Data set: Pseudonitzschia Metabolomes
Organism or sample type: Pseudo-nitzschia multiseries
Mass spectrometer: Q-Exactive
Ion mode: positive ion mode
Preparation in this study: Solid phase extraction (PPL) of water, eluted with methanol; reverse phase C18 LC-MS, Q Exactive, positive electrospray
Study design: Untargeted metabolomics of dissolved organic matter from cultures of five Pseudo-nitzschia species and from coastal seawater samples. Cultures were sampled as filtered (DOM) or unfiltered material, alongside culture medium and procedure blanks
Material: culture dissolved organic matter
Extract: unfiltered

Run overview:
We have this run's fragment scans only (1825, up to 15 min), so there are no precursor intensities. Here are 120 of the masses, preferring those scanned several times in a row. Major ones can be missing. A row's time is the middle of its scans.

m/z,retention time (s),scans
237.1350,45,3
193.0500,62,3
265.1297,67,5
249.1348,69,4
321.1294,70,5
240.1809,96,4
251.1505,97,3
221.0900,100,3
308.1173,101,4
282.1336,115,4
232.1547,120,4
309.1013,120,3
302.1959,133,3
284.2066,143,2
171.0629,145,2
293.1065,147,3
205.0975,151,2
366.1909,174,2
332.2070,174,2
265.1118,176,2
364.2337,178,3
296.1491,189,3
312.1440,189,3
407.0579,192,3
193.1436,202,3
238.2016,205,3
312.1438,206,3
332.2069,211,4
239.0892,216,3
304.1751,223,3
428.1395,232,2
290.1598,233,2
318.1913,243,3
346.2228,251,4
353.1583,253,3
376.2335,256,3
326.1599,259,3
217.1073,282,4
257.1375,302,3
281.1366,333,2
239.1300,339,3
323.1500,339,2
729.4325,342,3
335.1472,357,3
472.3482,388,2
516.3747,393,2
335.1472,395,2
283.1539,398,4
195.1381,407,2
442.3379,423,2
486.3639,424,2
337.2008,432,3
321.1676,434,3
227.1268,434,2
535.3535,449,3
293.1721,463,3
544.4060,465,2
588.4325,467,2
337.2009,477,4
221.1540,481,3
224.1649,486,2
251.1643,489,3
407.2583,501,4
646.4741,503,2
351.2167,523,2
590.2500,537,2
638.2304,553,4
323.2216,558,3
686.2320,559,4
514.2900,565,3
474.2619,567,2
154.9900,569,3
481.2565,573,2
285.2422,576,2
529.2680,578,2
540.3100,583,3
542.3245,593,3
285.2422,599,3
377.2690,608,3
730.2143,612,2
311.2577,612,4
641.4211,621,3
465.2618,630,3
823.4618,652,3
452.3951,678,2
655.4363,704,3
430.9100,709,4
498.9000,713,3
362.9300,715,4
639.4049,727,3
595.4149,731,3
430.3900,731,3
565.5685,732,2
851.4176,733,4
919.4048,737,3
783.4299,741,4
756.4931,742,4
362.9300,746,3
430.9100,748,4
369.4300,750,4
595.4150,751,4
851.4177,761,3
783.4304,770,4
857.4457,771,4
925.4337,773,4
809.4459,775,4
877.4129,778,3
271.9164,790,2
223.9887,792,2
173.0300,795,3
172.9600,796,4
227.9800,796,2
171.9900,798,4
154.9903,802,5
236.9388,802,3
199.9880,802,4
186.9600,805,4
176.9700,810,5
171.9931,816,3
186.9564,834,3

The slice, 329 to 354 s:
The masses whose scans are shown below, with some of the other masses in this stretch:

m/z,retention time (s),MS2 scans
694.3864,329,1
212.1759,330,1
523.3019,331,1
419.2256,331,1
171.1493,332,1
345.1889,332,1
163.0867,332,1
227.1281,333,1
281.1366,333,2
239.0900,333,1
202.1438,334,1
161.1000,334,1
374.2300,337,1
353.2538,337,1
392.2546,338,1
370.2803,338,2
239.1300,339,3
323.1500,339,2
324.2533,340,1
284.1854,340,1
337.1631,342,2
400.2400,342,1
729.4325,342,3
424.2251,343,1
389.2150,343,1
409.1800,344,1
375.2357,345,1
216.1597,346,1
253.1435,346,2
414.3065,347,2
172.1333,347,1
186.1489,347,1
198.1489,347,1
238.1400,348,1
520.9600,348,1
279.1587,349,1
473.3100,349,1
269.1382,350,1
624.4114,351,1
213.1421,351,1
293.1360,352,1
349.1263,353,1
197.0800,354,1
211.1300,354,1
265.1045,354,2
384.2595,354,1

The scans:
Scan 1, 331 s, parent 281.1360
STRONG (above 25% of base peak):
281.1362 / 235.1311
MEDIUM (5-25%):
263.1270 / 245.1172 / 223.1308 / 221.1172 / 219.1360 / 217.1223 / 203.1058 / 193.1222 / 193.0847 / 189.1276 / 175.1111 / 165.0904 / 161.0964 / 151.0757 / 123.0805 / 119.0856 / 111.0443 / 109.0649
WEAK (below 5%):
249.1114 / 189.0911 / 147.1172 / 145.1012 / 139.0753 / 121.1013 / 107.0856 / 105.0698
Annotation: Tentative composition C13H22NaO5+. The call may need more than this one scan.
Assigned peaks: 281.1362: C13H22NaO5+ (precursor) | 235.1311: C12H20NaO3+ loss of CH2O2 | 223.1308: C11H20NaO3+ loss of C2H2O2 | 221.1172: C13H17O3+ | 219.1360: C12H20NaO2+ loss of CH2O3 | 193.1222: C12H17O2+ | 193.0847: C9H14NaO3+ loss of C4H8O2 | 189.1276: C13H17O+ | 189.0911: C12H13O2+ | 175.1111: C12H15O+ | 165.0904: C10H13O2+ | 161.0964: C11H13O+ | 151.0757: C9H11O2+ | 147.1172: C11H15+ | 145.1012: C11H13+ | 139.0753: C8H11O2+ loss of C5H11NaO3 | 123.0805: C8H11O+ loss of C5H11NaO4 | 121.1013: C9H13+ loss of C4H9NaO5 | 119.0856: C9H11+ | 111.0443: C6H7O2+ loss of C7H15NaO3 | 109.0649: C7H9O+ loss of C6H13NaO4 | 107.0856: C8H11+ loss of C5H11NaO5 | 105.0698: C8H9+

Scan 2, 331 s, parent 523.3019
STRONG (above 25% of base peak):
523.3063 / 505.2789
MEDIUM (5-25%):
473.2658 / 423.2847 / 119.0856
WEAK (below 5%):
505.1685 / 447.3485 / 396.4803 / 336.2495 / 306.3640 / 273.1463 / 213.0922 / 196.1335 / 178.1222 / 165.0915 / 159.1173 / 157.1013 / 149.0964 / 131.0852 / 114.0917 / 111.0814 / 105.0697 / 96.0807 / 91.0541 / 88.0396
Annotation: Low-mass fragments fit 159.1173 C12H15+, 157.1013 C12H13+, 149.0964 C10H13O+, 131.0852 C10H11+, 119.0856 C9H11+, 114.0917 C6H12NO+, 105.0697 C8H9+, 96.0807 C6H10N+, 91.0541 C7H7+, 88.0396 C3H6NO2+.

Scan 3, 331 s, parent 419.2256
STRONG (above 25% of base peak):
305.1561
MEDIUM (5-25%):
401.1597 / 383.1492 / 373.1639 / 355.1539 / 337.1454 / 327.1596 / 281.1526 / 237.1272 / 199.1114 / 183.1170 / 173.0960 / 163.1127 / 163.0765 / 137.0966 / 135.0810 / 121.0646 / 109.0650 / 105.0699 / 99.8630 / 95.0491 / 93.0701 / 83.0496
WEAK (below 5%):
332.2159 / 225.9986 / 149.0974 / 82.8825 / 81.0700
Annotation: Low-mass fragments fit 163.1127 C11H15O+, 137.0966 C9H13O+, 135.0810 C9H11O+, 109.0650 C7H9O+, 105.0699 C8H9+, 95.0491 C6H7O+, 93.0701 C7H9+, 83.0496 C5H7O+.

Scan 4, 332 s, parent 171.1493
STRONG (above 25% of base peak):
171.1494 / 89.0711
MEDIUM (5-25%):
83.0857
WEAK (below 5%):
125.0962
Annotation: C9H19N2O+; most likely C9H18N2O as [M+H]+. No structure assigned.
Assigned peaks: 171.1494: C9H19N2O+ (precursor) | 125.0962: C8H13O+ loss of CH6N2 | 89.0711: C3H9N2O+ loss of C6H10 | 83.0857: C6H11+ loss of C3H8N2O
Possible structures for C9H18N2O [M+H]+ (probability): 8% 2-amino-N-cyclohexylpropanamide, CC(N)C(=O)NC1CCCCC1 | 4% 2-(methylamino)-N-(1-methylcyclopentyl)acetamide, CNCC(=O)NC1(C)CCCC1 | 4% 1-Cyclohexyl-3-ethylurea, CCNC(=O)NC1CCCCC1 | 84% none of these

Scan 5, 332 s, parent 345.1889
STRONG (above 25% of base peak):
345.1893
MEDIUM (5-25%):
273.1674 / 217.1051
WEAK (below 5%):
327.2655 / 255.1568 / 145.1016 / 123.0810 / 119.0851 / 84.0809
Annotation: Low-mass fragments fit 145.1016 C11H13+, 123.0810 C8H11O+, 84.0809 C5H10N+. Possible markers: 84.0809 (lysine or pipecolate immonium).

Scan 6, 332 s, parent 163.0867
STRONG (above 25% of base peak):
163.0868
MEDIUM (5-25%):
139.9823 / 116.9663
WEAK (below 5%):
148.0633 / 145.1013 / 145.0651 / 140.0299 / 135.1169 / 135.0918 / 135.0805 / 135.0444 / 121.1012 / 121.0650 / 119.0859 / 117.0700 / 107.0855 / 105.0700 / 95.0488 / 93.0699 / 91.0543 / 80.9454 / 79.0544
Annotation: Tentative composition C9H11N2O+.

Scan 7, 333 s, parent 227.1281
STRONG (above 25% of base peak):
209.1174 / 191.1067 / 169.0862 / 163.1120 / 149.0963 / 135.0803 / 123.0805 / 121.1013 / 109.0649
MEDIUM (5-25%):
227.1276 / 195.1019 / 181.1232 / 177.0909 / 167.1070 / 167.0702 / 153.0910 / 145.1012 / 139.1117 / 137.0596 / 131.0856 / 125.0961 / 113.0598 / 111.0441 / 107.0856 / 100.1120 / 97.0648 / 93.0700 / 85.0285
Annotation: C12H19O4+; most likely C12H18O4 as [M+H]+. No structure assigned.
Assigned peaks: 227.1276: C12H19O4+ (precursor) | 209.1174: C12H17O3+ loss of H2O | 195.1019: C11H15O3+ loss of CH4O | 191.1067: C12H15O2+ loss of 2 H2O | 181.1232: C11H17O2+ loss of CH2O2 | 177.0909: C11H13O2+ | 169.0862: C9H13O3+ loss of C3H6O | 167.1070: C10H15O2+ loss of C2H4O2 | 167.0702: C9H11O3+ loss of C3H8O | 163.1120: C11H15O+ loss of CH2O2 + H2O | 153.0910: C9H13O2+ loss of C3H6O2 | 149.0963: C10H13O+ loss of C2H6O3 | 145.1012: C11H13+ | 139.1117: C9H15O+ loss of C3H4O3 | 137.0596: C8H9O2+ loss of C4H10O2 | 135.0803: C9H11O+ loss of C3H8O3 | 131.0856: C10H11+ | 125.0961: C8H13O+ loss of C4H6O3 | 123.0805: C8H11O+ loss of C4H8O3 | 121.1013: C9H13+ loss of C3H6O4 | 113.0598: C6H9O2+ loss of C6H10O2 | 111.0441: C6H7O2+ loss of C6H12O2 | 109.0649: C7H9O+ loss of C5H10O3 | 107.0856: C8H11+ loss of C4H8O4 | 97.0648: C6H9O+ loss of C6H10O3 | 93.0700: C7H9+ loss of C5H10O4 | 85.0285: C4H5O2+ loss of C8H14O2

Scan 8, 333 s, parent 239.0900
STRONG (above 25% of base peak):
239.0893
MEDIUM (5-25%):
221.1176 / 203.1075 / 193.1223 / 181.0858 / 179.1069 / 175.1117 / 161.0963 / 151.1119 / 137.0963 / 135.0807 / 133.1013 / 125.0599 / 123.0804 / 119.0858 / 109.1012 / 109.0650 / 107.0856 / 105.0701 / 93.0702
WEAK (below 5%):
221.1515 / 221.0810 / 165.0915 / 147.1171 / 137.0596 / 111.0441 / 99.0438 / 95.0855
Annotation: Tentative composition C10H16NaO5+. The call may need more than this one scan.
Assigned peaks: 239.0893: C10H16NaO5+ (precursor) | 181.0858: C10H13O3+ | 165.0915: C10H13O2+ | 137.0963: C9H13O+ loss of CH3NaO4 | 137.0596: C8H9O2+ | 135.0807: C9H11O+ | 125.0599: C7H9O2+ loss of C3H7NaO3 | 123.0804: C8H11O+ loss of C2H5NaO4 | 119.0858: C9H11+ | 111.0441: C6H7O2+ loss of C4H9NaO3 | 109.1012: C8H13+ loss of C2H3NaO5 | 109.0650: C7H9O+ loss of C3H7NaO4 | 107.0856: C8H11+ loss of C2H5NaO5 | 105.0701: C8H9+ | 99.0438: C5H7O2+ loss of C5H9NaO3 | 95.0855: C7H11+ loss of C3H5NaO5 | 93.0702: C7H9+ loss of C3H7NaO5

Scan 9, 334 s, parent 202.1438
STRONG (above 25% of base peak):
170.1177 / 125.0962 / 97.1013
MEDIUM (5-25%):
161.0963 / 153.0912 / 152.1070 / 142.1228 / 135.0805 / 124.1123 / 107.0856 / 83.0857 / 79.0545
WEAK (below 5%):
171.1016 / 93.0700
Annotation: C10H20NO3+; most likely C10H19NO3 as [M+H]+. No structure assigned.
Assigned peaks: 171.1016: C9H15O3+ loss of CH5N | 170.1177: C9H16NO2+ loss of CH4O | 153.0912: C9H13O2+ | 152.1070: C9H14NO+ | 142.1228: C8H16NO+ loss of C2H4O2 | 135.0805: C9H11O+ | 125.0962: C8H13O+ loss of C2H7NO2 | 124.1123: C8H14N+ loss of C2H6O3 | 107.0856: C8H11+ | 97.1013: C7H13+ loss of C3H7NO3 | 93.0700: C7H9+ | 83.0857: C6H11+ loss of C4H9NO3 | 79.0545: C6H7+
Possible structures for C10H19NO3 [M+H]+ (probability): 42% methyl 9-amino-9-oxononanoate, COC(=O)CCCCCCCC(N)=O | 3% 10-amino-10-oxodecanoic acid, NC(=O)CCCCCCCCC(=O)O | 3% 8-amino-3,6-dimethyl-8-oxooctanoic acid, CC(CCC(C)CC(=O)O)CC(N)=O | 52% none of these

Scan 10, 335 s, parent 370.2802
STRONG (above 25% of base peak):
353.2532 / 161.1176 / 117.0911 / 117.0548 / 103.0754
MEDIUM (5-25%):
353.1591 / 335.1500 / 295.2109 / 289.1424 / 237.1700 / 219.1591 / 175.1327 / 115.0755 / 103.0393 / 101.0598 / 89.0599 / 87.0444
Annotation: C17H40NO7+; most likely C17H36O7 as [M+NH4]+. No structure assigned.
Assigned peaks: 353.2532: C17H37O7+ loss of NH3 | 295.2109: C14H31O6+ loss of C3H9NO | 237.1700: C11H25O5+ loss of C6H15NO2 | 175.1327: C9H19O3+ | 161.1176: C8H17O3+ | 117.0911: C6H13O2+ | 117.0548: C5H9O3+ | 115.0755: C6H11O2+ | 103.0754: C5H11O2+ | 103.0393: C4H7O3+ | 101.0598: C5H9O2+ | 89.0599: C4H9O2+ | 87.0444: C4H7O2+
Possible structures for C17H36O7 [M+NH4]+ (probability): 7% CC(O)COC(C)COC(C)COC(C)COC(C)COCCO (in silico) | 3% OCCCOCCCOCCCOCCCOCCOCCCO (in silico) | 90% none of these

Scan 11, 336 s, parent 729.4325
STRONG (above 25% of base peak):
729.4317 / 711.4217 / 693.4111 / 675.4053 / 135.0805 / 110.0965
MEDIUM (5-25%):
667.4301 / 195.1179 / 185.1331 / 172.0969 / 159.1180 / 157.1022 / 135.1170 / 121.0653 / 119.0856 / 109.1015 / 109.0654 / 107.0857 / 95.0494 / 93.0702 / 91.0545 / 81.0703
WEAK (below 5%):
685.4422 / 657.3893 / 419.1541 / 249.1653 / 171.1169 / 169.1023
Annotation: C40H61N2O10+; most likely C40H60N2O10 as [M+H]+. No structure assigned.
Assigned peaks: 729.4317: C40H61N2O10+ (precursor) | 711.4217: C40H59N2O9+ loss of H2O | 693.4111: C40H57N2O8+ loss of 2 H2O | 685.4422: C39H61N2O8+ loss of CO2 | 657.3893: C40H53N2O6+ | 195.1179: C15H15+ | 185.1331: C14H17+ | 172.0969: C8H14NO3+ | 171.1169: C13H15+ | 169.1023: C13H13+ | 159.1180: C12H15+ | 157.1022: C12H13+ | 135.1170: C10H15+ | 135.0805: C9H11O+ | 121.0653: C8H9O+ | 119.0856: C9H11+ | 110.0965: C7H12N+ | 109.1015: C8H13+ | 109.0654: C7H9O+ | 107.0857: C8H11+ | 95.0494: C6H7O+ | 93.0702: C7H9+ | 91.0545: C7H7+ | 81.0703: C6H9+

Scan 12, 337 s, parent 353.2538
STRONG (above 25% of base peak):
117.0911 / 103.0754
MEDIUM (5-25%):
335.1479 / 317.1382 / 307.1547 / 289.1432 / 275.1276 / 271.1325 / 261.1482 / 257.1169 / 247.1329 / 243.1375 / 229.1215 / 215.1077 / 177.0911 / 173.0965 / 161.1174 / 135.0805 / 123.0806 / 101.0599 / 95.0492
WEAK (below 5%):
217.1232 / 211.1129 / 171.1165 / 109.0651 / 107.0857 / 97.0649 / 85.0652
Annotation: Elutes with scan 10, and together they fit one molecule, C17H36O7, as [M+NH4]+ there and [M+H]+ here. So this ion is probably C17H37O7+.
Assigned peaks: 177.0911: C11H13O2+ | 173.0965: C12H13O+ | 171.1165: C13H15+ | 161.1174: C8H17O3+ loss of C9H20O4 | 135.0805: C9H11O+ | 123.0806: C8H11O+ | 117.0911: C6H13O2+ | 109.0651: C7H9O+ | 107.0857: C8H11+ | 103.0754: C5H11O2+ | 101.0599: C5H9O2+ | 97.0649: C6H9O+ | 95.0492: C6H7O+ | 85.0652: C5H9O+

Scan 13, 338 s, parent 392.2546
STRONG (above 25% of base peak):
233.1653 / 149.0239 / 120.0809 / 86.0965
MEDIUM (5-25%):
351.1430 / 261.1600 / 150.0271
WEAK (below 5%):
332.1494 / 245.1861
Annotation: Tentatively Phe-Leu-Ile, CCC(C)C(NC(=O)C(CC(C)C)NC(=O)C(N)Cc1ccccc1)C(=O)O or a related isomer (C21H33N3O4, [M+H]+).
Assigned peaks: 261.1600: C15H21N2O2+ loss of C6H13NO2 | 245.1861: C12H25N2O3+ loss of C9H9NO | 233.1653: C14H21N2O+ loss of C7H13NO3 | 149.0239: C8H5O3+ | 120.0809: C8H10N+ | 86.0965: C5H12N+

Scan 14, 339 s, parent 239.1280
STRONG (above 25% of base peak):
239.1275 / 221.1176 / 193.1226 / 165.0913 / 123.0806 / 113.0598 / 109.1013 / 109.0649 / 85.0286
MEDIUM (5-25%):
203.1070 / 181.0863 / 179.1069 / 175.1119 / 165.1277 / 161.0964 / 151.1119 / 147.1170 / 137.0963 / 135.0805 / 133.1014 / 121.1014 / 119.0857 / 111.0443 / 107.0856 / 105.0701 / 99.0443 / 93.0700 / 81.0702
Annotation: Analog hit: Methyl jasmonate | CCC=CCC1C(=O)CCC1CC(=O)OC | [M+H]+ | delta +13.9793 | +O -H2. 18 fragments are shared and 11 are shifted. Likely C13H18O4, observed as [M+H]+. The link is tentative.
Assigned peaks: 239.1275: C13H19O4+ (precursor) | 221.1176: C13H17O3+ loss of H2O | 203.1070: C13H15O2+ loss of 2 H2O | 193.1226: C12H17O2+ loss of CH2O2 | 179.1069: C11H15O2+ loss of C2H4O2 | 175.1119: C12H15O+ loss of CH2O2 + H2O | 165.1277: C11H17O+ loss of C2H2O3 | 165.0913: C10H13O2+ loss of C3H6O2 | 161.0964: C11H13O+ loss of C2H6O3 | 151.1119: C10H15O+ loss of C3H4O3 | 147.1170: C11H15+ loss of C2H4O4 | 137.0963: C9H13O+ loss of C4H6O3 | 135.0805: C9H11O+ loss of C4H8O3 | 133.1014: C10H13+ loss of C3H6O4 | 123.0806: C8H11O+ loss of C5H8O3 | 121.1014: C9H13+ loss of C4H6O4 | 119.0857: C9H11+ loss of C4H8O4 | 111.0443: C6H7O2+ loss of C7H12O2 | 109.1013: C8H13+ loss of C5H6O4 | 109.0649: C7H9O+ loss of C6H10O3 | 107.0856: C8H11+ loss of C5H8O4 | 105.0701: C8H9+ loss of C5H10O4 | 99.0443: C5H7O2+ loss of C8H12O2 | 93.0700: C7H9+ loss of C6H10O4 | 81.0702: C6H9+ loss of C7H10O4

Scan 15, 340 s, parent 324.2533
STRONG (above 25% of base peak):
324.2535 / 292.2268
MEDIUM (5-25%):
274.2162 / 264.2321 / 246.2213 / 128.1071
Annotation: Ion formula C19H34NO3+; adduct and structure open.
Assigned peaks: 324.2535: C19H34NO3+ (precursor) | 292.2268: C18H30NO2+ loss of CH4O | 274.2162: C18H28NO+ | 264.2321: C17H30NO+ loss of C2H4O2 | 246.2213: C17H28N+ loss of C2H6O3 | 128.1071: C7H14NO+ loss of C12H20O2

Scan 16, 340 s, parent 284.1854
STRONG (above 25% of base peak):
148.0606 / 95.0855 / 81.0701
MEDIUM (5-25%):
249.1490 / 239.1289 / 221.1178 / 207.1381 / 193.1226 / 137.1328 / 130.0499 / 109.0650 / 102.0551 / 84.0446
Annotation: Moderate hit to N-geranyl-L-glutamic acid, CC(C)=CCCC(C)=CC[NH2+]C(CCC(=O)O)C(=O)O; C15H26NO4 as [M]+. The formula is firmer than the structure.
Assigned peaks: 148.0606: C5H10NO4+ loss of C10H16 | 137.1328: C10H17+ loss of C5H9NO4 | 130.0499: C5H8NO3+ loss of C10H18O | 102.0551: C4H8NO2+ loss of C11H18O2 | 95.0855: C7H11+ loss of C8H15NO4 | 84.0446: C4H6NO+ | 81.0701: C6H9+

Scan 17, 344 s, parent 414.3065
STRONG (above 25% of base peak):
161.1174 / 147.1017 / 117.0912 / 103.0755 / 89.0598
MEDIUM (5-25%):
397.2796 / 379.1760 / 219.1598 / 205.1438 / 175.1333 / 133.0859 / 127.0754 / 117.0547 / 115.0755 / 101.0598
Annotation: C19H44NO8+; most likely C19H40O8 as [M+NH4]+. No structure assigned.
Assigned peaks: 397.2796: C19H41O8+ loss of NH3 | 219.1598: C11H23O4+ | 205.1438: C10H21O4+ | 175.1333: C9H19O3+ | 161.1174: C8H17O3+ | 147.1017: C7H15O3+ | 133.0859: C6H13O3+ | 127.0754: C7H11O2+ | 117.0912: C6H13O2+ | 117.0547: C5H9O3+ | 115.0755: C6H11O2+ | 103.0755: C5H11O2+ | 101.0598: C5H9O2+ | 89.0598: C4H9O2+

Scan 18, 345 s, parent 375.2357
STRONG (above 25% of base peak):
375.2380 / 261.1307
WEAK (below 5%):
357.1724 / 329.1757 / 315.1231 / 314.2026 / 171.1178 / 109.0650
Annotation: C17H36NaO7+; most likely C17H36O7 as [M+Na]+. No structure assigned. This ion alone may not settle the call.
Assigned peaks: 375.2380: C17H36NaO7+ (precursor) | 261.1307: C10H22NaO6+ loss of C7H14O | 171.1178: C13H15+ | 109.0650: C7H9O+

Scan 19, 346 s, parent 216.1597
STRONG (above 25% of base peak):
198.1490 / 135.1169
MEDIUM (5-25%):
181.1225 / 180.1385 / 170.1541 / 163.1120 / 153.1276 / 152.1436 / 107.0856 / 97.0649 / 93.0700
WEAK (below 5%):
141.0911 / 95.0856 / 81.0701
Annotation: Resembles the [M+H]+ spectrum of a known compound (CCCC(C)CC(CN)CC(=O)O, m/z 188.1645); the precursor differs by +CO. 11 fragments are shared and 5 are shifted. Likely C11H21NO3, observed as [M+H]+. The formula is firmer than the structure.
Assigned peaks: 198.1490: C11H20NO2+ loss of H2O | 181.1225: C11H17O2+ loss of H2O + NH3 | 180.1385: C11H18NO+ loss of 2 H2O | 170.1541: C10H20NO+ loss of CH2O2 | 163.1120: C11H15O+ loss of 2 H2O + NH3 | 153.1276: C10H17O+ loss of CH5NO2 | 152.1436: C10H18N+ loss of CH2O2 + H2O | 135.1169: C10H15+ | 107.0856: C8H11+ | 97.0649: C6H9O+ loss of C5H13NO2 | 95.0856: C7H11+ loss of C4H11NO3 | 93.0700: C7H9+ | 81.0701: C6H9+ loss of C5H13NO3

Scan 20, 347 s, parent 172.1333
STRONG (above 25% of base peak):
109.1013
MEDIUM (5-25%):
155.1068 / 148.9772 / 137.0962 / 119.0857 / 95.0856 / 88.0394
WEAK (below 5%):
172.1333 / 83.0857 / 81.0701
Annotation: C9H18NO2+; most likely C9H14O2 as [M+NH4]+. No structure assigned.
Assigned peaks: 172.1333: C9H18NO2+ (precursor) | 155.1068: C9H15O2+ loss of NH3 | 137.0962: C9H13O+ loss of H2O + NH3 | 119.0857: C9H11+ loss of 2 H2O + NH3 | 109.1013: C8H13+ loss of CH5NO2 | 95.0856: C7H11+ loss of C2H7NO2 | 83.0857: C6H11+ loss of C3H7NO2 | 81.0701: C6H9+ loss of C3H9NO2

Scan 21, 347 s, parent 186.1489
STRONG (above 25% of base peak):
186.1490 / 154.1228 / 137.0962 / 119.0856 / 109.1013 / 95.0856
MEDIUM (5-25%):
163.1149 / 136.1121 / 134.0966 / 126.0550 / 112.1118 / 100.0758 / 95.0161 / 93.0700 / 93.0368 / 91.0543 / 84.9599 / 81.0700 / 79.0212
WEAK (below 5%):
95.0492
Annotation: Ion formula C10H20NO2+; adduct and structure open.
Assigned peaks: 186.1490: C10H20NO2+ (precursor) | 154.1228: C9H16NO+ loss of CH4O | 137.0962: C9H13O+ | 136.1121: C9H14N+ | 134.0966: C9H12N+ | 119.0856: C9H11+ | 112.1118: C7H14N+ loss of C3H6O2 | 109.1013: C8H13+ loss of C2H7NO2 | 100.0758: C5H10NO+ loss of C5H10O | 95.0856: C7H11+ loss of C3H9NO2 | 95.0492: C6H7O+ | 93.0700: C7H9+ | 91.0543: C7H7+ | 81.0700: C6H9+ loss of C4H11NO2

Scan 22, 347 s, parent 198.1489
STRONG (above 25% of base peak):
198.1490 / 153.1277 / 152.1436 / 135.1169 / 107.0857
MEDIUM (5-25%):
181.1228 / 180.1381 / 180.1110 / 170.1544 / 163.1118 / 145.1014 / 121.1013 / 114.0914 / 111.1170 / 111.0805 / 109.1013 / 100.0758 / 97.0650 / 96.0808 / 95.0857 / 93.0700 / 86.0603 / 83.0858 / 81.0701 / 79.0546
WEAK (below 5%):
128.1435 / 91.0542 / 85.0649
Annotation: Appears at about the same time as scan 19, and together they fit one molecule, C11H21NO3, as [M+H]+ there and [M+H-H2O]+ here. So this ion is probably C11H20NO2+.
Assigned peaks: 198.1490: C11H20NO2+ (precursor) | 181.1228: C11H17O2+ loss of NH3 | 180.1381: C11H18NO+ loss of H2O | 170.1544: C10H20NO+ loss of CO | 163.1118: C11H15O+ loss of H2O + NH3 | 153.1277: C10H17O+ loss of CH3NO | 152.1436: C10H18N+ loss of CH2O2 | 145.1014: C11H13+ loss of 2 H2O + NH3 | 135.1169: C10H15+ loss of CH5NO2 | 128.1435: C8H18N+ loss of C3H2O2 | 121.1013: C9H13+ loss of C2H7NO2 | 114.0914: C6H12NO+ loss of C5H8O | 111.1170: C8H15+ loss of C3H5NO2 | 111.0805: C7H11O+ loss of C4H9NO | 109.1013: C8H13+ loss of C3H7NO2 | 107.0857: C8H11+ loss of C3H9NO2 | 100.0758: C5H10NO+ loss of C6H10O | 97.0650: C6H9O+ loss of C5H11NO | 96.0808: C6H10N+ loss of C5H10O2 | 95.0857: C7H11+ loss of C4H9NO2 | 93.0700: C7H9+ loss of C4H11NO2 | 91.0542: C7H7+ | 86.0603: C4H8NO+ loss of C7H12O | 85.0649: C5H9O+ loss of C6H11NO | 83.0858: C6H11+ loss of C5H9NO2 | 81.0701: C6H9+ loss of C5H11NO2 | 79.0546: C6H7+ loss of C5H13NO2

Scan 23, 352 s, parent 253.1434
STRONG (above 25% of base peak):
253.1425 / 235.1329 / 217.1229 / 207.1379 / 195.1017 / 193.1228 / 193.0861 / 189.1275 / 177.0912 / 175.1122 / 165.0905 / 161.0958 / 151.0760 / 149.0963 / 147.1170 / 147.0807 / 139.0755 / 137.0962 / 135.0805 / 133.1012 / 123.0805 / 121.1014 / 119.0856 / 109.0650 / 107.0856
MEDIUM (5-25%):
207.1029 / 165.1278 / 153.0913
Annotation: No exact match. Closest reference: artemisinin, CC1CCC2C(C)C(=O)OC3OC4(C)CCC1C32OO4 ([M+H-H2O]+ 265.1434), shifted by -12.0000 (-C). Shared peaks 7, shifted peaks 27. Ion formula C14H21O4+. The formula is firmer than the structure.
Assigned peaks: 253.1425: C14H21O4+ (precursor) | 235.1329: C14H19O3+ loss of H2O | 217.1229: C14H17O2+ loss of 2 H2O | 207.1379: C13H19O2+ loss of CH2O2 | 207.1029: C12H15O3+ loss of C2H6O | 195.1017: C11H15O3+ loss of C3H6O | 193.1228: C12H17O2+ loss of C2H4O2 | 189.1275: C13H17O+ loss of CH2O2 + H2O | 177.0912: C11H13O2+ loss of C3H8O2 | 175.1122: C12H15O+ loss of C2H6O3 | 165.1278: C11H17O+ loss of C3H4O3 | 165.0905: C10H13O2+ loss of C4H8O2 | 161.0958: C11H13O+ loss of C3H8O3 | 153.0913: C9H13O2+ loss of C5H8O2 | 151.0760: C9H11O2+ loss of C5H10O2 | 149.0963: C10H13O+ loss of C4H8O3 | 147.1170: C11H15+ loss of C3H6O4 | 147.0807: C10H11O+ loss of C4H10O3 | 139.0755: C8H11O2+ loss of C6H10O2 | 137.0962: C9H13O+ loss of C5H8O3 | 135.0805: C9H11O+ loss of C5H10O3 | 133.1012: C10H13+ loss of C4H8O4 | 123.0805: C8H11O+ loss of C6H10O3 | 121.1014: C9H13+ loss of C5H8O4 | 119.0856: C9H11+ loss of C5H10O4 | 109.0650: C7H9O+ loss of C7H12O3 | 107.0856: C8H11+ loss of C6H10O4

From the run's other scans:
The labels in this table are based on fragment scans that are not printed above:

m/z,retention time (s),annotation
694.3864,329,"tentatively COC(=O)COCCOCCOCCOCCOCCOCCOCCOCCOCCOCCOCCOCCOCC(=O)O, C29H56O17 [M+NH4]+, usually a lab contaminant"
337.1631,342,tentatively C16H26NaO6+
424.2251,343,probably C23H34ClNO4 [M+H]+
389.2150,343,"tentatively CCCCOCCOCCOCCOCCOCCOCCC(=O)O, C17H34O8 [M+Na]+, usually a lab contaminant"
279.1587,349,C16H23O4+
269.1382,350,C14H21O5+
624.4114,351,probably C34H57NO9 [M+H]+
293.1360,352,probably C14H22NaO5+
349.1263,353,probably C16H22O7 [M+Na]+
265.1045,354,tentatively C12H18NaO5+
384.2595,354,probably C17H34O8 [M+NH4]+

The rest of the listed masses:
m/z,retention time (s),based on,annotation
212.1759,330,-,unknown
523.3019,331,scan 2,unknown
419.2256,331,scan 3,unknown
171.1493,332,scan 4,probably C9H18N2O [M+H]+
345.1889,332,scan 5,unknown
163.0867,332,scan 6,tentatively C9H11N2O+
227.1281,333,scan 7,probably C12H18O4 [M+H]+
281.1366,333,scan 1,tentatively C13H22NaO5+
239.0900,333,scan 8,tentatively C10H16NaO5+
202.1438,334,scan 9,probably C10H19NO3 [M+H]+
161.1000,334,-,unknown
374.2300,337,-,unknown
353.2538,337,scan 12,probably C17H36O7 [M+H]+
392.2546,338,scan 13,"tentatively Phe-Leu-Ile or an isomer, C21H33N3O4 [M+H]+"
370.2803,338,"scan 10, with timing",probably [M+NH4]+ of the molecule that gives 353.2538 (C17H36O7)
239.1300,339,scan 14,probably C13H18O4 [M+H]+
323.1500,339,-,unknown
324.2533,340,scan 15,C19H34NO3+
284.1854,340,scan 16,"tentatively N-geranyl-L-glutamic acid or an isomer, C15H26NO4 [M]+"
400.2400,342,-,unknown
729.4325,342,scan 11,probably C40H60N2O10 [M+H]+
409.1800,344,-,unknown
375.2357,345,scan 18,probably C17H36O7 [M+Na]+
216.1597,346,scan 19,probably C11H21NO3 [M+H]+
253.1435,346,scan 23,C14H21O4+
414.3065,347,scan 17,probably C19H40O8 [M+NH4]+
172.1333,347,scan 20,probably C9H14O2 [M+NH4]+
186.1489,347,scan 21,C10H20NO2+
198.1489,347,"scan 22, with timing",probably [M+H-H2O]+ of the molecule that gives 216.1597 (C11H21NO3)
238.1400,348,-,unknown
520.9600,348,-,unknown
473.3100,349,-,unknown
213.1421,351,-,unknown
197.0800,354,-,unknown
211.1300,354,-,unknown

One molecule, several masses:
- At 337 s, 2 masses probably come from one molecule, C17H36O7: 353.2538 [M+H]+ and 370.2803 [M+NH4]+.
- At 346 s, 2 masses probably come from one molecule, C11H21NO3: 216.1597 [M+H]+ and 198.1489 [M+H-H2O]+.